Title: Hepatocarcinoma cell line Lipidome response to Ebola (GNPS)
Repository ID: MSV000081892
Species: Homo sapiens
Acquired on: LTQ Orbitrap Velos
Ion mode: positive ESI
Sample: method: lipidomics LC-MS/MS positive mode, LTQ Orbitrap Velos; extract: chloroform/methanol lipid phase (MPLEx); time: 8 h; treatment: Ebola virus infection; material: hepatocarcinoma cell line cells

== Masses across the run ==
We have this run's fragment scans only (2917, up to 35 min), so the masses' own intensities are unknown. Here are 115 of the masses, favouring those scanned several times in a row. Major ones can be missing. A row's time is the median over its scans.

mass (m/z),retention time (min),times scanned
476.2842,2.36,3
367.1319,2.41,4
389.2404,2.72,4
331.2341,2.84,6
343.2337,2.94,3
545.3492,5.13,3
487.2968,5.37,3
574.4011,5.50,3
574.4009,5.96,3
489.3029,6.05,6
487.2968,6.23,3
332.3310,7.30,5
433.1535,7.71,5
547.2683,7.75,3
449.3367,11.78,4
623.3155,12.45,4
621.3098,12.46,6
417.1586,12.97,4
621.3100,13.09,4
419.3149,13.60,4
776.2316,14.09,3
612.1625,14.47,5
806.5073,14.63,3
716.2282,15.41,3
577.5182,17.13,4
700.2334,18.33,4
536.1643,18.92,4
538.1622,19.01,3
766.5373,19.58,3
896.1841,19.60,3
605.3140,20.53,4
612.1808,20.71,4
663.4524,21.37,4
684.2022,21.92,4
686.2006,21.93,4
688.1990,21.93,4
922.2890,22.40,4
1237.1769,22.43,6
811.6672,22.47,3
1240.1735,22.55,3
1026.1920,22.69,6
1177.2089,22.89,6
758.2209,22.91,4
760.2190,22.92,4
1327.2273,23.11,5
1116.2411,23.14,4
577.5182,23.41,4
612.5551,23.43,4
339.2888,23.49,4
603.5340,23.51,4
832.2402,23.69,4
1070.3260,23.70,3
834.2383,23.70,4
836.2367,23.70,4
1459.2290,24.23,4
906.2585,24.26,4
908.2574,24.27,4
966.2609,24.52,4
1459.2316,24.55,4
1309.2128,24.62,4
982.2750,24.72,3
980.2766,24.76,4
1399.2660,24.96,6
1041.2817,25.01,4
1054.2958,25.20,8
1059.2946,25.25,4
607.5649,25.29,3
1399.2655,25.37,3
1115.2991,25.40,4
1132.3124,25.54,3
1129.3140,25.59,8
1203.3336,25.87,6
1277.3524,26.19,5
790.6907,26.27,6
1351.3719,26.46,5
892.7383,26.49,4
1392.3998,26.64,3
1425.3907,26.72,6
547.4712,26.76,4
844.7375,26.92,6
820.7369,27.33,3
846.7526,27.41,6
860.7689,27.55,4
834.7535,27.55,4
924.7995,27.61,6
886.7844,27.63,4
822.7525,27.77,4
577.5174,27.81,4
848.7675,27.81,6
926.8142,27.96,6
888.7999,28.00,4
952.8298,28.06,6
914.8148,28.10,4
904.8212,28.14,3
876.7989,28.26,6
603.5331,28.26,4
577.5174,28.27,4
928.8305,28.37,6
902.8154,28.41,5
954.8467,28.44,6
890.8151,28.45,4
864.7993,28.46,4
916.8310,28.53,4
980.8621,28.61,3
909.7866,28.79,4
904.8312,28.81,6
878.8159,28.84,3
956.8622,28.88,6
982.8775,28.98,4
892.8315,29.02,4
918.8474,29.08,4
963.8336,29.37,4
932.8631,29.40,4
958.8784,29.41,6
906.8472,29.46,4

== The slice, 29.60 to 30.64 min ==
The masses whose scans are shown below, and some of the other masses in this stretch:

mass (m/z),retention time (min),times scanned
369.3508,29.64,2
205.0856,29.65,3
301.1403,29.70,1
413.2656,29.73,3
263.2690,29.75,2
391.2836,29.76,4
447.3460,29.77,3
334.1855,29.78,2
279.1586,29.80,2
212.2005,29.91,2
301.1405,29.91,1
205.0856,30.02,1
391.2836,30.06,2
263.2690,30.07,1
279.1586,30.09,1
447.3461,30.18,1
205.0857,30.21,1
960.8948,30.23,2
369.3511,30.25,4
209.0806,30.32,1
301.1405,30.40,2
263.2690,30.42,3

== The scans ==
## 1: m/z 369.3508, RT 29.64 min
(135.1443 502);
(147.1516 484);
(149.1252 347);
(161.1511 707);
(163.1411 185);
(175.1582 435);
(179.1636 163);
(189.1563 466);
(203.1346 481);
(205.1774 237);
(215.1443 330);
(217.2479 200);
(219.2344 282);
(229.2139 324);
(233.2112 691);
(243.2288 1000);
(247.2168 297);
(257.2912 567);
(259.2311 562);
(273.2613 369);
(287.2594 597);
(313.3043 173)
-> Ion formula C27H45+; adduct and structure open. This scan alone may not settle the call. Much of the strong signal is not assigned to this ion.

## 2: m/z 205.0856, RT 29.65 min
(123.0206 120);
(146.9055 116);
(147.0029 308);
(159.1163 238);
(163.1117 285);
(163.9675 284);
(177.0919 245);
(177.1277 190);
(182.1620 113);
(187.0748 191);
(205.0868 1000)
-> Ion formula probably C12H13O3+.

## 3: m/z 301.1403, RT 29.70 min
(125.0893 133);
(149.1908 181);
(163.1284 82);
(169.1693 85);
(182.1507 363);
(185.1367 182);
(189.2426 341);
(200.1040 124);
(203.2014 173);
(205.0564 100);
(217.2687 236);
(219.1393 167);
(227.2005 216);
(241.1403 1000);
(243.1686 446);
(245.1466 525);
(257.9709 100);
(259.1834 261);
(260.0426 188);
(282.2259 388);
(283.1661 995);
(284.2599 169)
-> Ion formula probably C16H22NaO4+. This scan alone may not settle the call. Much of the strong signal is not assigned to this ion.

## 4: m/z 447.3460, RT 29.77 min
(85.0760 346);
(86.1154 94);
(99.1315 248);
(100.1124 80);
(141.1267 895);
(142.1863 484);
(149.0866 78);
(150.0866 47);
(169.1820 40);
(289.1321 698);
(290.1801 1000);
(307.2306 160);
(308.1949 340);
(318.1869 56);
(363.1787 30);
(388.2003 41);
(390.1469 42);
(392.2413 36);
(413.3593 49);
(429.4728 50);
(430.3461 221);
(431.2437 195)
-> Ion formula probably C28H47O4+. Much of the strong signal is not assigned to this ion.

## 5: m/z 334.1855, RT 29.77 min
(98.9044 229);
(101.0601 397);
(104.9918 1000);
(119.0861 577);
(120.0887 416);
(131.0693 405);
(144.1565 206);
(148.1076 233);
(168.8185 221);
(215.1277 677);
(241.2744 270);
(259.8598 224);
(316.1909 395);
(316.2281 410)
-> Small ions: 148.1076 C5H14N3O2+, 119.0861 C9H11+, 101.0601 C5H9O2+.

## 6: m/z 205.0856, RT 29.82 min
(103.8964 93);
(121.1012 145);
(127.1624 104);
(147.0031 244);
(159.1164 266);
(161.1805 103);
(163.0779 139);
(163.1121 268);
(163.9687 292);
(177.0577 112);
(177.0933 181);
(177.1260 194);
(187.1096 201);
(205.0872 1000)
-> Ion formula probably C12H13O3+. This scan alone may not settle the call.

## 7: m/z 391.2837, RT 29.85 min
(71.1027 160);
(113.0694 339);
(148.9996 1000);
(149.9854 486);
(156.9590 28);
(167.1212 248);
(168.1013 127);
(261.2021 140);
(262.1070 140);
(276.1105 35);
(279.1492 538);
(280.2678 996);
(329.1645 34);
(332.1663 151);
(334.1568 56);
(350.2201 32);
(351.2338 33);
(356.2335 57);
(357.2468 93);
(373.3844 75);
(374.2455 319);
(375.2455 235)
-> Ion formula C24H39O4+; adduct and structure open. This scan alone may not settle the call. Much of the strong signal is not assigned to this ion.

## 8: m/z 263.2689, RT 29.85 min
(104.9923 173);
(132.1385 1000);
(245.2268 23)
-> Ion formula probably C14H35N2O2+. (p = 0.74).
Peaks: m/z 132.1385 C7H18NO+

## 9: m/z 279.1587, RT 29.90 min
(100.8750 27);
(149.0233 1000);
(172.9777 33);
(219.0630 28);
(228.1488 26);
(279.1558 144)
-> Likely formula C16H22O4 ([M+H]+, ion C16H23O4+). (p = 0.77). Class: Benzene and substituted derivatives.
Peaks: m/z 149.0233 C8H5O3+
Possible structures for C16H22O4 [M+H]+ (probability): Dibutyl phthalate, CCCCOC(=O)c1ccccc1C(=O)OCCCC, p=0.27; Diisobutyl phthalate, CC(C)COC(=O)c1ccccc1C(=O)OCC(C)C, p=0.08; Octyl hydrogen phthalate, CCCCCCCCOC(=O)c1ccccc1C(=O)O, p=0.07; 2-Methyl butyl propyl phthalate, CCCOC(=O)c1ccccc1C(=O)OCC(C)CC, p=0.03; other, p=0.55

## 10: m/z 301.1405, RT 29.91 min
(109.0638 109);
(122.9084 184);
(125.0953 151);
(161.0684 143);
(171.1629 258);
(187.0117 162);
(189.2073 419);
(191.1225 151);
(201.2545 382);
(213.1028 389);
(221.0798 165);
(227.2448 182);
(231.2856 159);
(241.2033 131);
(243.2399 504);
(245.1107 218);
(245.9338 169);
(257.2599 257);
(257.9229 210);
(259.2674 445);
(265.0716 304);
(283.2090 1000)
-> Ion formula probably C16H22NaO4+. Much of the strong signal is not assigned to this ion.

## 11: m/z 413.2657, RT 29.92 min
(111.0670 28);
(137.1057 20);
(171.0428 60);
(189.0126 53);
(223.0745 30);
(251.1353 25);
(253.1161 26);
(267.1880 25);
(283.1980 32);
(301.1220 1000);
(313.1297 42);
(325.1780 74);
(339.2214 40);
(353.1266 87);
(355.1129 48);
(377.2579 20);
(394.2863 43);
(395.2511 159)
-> Ion formula probably C24H38NaO4+. This scan alone may not settle the call.

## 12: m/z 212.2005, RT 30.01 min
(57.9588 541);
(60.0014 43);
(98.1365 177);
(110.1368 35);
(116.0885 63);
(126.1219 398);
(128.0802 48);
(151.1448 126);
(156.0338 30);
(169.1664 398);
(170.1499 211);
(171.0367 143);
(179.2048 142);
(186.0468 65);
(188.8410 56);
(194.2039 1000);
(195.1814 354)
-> Ion formula probably C13H26NO+. Much of the strong signal is not assigned to this ion.

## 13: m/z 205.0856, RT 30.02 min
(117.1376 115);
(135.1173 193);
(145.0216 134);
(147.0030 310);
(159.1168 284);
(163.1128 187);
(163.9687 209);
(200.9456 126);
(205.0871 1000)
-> Ion formula probably C12H13O3+. This scan alone may not settle the call.

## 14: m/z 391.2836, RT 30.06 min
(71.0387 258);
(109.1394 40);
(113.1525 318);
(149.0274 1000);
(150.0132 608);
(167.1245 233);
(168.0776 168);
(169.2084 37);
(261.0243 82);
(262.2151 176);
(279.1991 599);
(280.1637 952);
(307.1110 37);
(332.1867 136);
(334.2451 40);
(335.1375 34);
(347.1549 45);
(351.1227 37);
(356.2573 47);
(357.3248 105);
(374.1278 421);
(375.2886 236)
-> Ion formula probably C24H39O4+. Much of the strong signal is not assigned to this ion.

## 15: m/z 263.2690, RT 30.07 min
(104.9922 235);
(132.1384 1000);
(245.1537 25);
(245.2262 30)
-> Ion formula probably C14H35N2O2+. (p = 0.74).
Peaks: m/z 132.1384 C7H18NO+

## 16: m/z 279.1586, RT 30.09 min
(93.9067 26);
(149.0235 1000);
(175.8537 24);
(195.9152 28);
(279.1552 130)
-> Likely formula C16H22O4 ([M+H]+, ion C16H23O4+). (p = 0.77). Class: Benzene and substituted derivatives.
Peaks: m/z 149.0235 C8H5O3+
Possible structures for C16H22O4 [M+H]+ (probability): Dibutyl phthalate, CCCCOC(=O)c1ccccc1C(=O)OCCCC, p=0.27; Diisobutyl phthalate, CC(C)COC(=O)c1ccccc1C(=O)OCC(C)C, p=0.07; Octyl hydrogen phthalate, CCCCCCCCOC(=O)c1ccccc1C(=O)O, p=0.07; other, p=0.59

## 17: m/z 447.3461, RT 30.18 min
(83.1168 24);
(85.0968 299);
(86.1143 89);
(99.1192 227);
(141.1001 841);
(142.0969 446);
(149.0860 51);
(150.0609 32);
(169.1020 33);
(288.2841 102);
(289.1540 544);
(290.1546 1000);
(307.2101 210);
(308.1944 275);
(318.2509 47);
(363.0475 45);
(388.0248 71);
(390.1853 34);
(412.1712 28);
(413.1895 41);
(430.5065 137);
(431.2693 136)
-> Ion formula probably C28H47O4+. Much of the strong signal is not assigned to this ion.

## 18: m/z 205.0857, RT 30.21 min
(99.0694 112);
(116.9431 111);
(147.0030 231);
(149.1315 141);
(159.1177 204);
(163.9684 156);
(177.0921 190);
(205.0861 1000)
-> Ion formula probably C12H13O3+. This scan alone may not settle the call.

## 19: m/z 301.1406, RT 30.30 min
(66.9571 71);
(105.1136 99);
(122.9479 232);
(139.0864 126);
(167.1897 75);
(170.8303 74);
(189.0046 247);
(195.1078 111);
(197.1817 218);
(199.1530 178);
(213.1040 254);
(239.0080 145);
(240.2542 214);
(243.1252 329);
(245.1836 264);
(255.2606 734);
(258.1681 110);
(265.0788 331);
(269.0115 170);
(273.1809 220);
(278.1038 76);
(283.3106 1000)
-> Ion formula C16H22NaO4+; adduct and structure open. This ion alone may not settle the call. Much of the strong signal is not assigned to this ion.

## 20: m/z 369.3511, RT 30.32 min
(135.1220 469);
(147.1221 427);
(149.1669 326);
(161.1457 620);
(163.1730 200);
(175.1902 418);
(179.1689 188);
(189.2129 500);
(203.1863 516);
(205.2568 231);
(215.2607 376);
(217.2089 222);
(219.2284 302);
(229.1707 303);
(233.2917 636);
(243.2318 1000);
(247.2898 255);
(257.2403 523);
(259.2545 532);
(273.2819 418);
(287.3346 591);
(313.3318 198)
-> Ion formula C27H45+; adduct and structure open. This scan alone may not settle the call. Much of the strong signal is not assigned to this ion.

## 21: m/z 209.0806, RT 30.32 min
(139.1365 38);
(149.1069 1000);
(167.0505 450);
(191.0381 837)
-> Ion formula C11H13O4+; adduct and structure open. This scan alone may not settle the call. Much of the strong signal is not assigned to this ion.

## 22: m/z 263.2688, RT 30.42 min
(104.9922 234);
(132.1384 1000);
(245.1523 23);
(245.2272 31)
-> Ion formula probably C14H35N2O2+. (p = 0.74).
Peaks: m/z 132.1384 C7H18NO+

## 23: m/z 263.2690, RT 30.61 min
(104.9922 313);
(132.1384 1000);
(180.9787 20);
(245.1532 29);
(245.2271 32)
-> Ion formula probably C14H35N2O2+. (p = 0.74).
Peaks: m/z 132.1384 C7H18NO+

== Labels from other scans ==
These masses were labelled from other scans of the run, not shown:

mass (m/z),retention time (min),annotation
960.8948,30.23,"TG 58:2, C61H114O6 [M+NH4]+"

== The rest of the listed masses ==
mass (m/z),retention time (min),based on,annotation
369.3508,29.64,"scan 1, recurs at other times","probably C27H45+ (the spectrum may be mixed) (perhaps background, or a peak's tail)"
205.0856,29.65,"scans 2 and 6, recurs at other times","tentatively C12H13O3+ (perhaps background, or a peak's tail)"
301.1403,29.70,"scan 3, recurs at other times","tentatively C16H22NaO4+ (the spectrum may be mixed) (perhaps background, or a peak's tail)"
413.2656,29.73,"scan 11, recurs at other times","tentatively C24H38NaO4+ (perhaps background, or a peak's tail)"
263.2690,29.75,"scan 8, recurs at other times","tentatively C14H35N2O2+ (perhaps background, or a peak's tail)"
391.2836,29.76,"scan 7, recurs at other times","probably C24H39O4+ (the spectrum may be mixed) (perhaps background, or a peak's tail)"
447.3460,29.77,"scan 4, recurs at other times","tentatively C28H47O4+ (the spectrum may be mixed) (perhaps background, or a peak's tail)"
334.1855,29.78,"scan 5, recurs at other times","unassigned (perhaps background, or a peak's tail)"
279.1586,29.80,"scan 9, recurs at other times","probably C16H22O4 [M+H]+ (perhaps background, or a peak's tail)"
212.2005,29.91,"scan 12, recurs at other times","tentatively C13H26NO+ (the spectrum may be mixed) (perhaps background, or a peak's tail)"
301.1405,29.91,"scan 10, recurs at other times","tentatively C16H22NaO4+ (the spectrum may be mixed) (perhaps background, or a peak's tail)"
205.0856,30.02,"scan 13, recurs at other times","tentatively C12H13O3+ (perhaps background, or a peak's tail)"
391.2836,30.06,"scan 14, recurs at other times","tentatively C24H39O4+ (the spectrum may be mixed) (perhaps background, or a peak's tail)"
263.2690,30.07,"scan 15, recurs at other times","tentatively C14H35N2O2+ (perhaps background, or a peak's tail)"
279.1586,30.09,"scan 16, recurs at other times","probably C16H22O4 [M+H]+ (perhaps background, or a peak's tail)"
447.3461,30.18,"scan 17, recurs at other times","tentatively C28H47O4+ (the spectrum may be mixed) (perhaps background, or a peak's tail)"
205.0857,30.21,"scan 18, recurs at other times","tentatively C12H13O3+ (perhaps background, or a peak's tail)"
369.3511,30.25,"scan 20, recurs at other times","probably C27H45+ (the spectrum may be mixed) (perhaps background, or a peak's tail)"
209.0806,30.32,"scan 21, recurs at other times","probably C11H13O4+ (the spectrum may be mixed) (perhaps background, or a peak's tail)"
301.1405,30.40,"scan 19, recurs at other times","probably C16H22NaO4+ (the spectrum may be mixed) (perhaps background, or a peak's tail)"
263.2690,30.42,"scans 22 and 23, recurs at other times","tentatively C14H35N2O2+ (perhaps background, or a peak's tail)"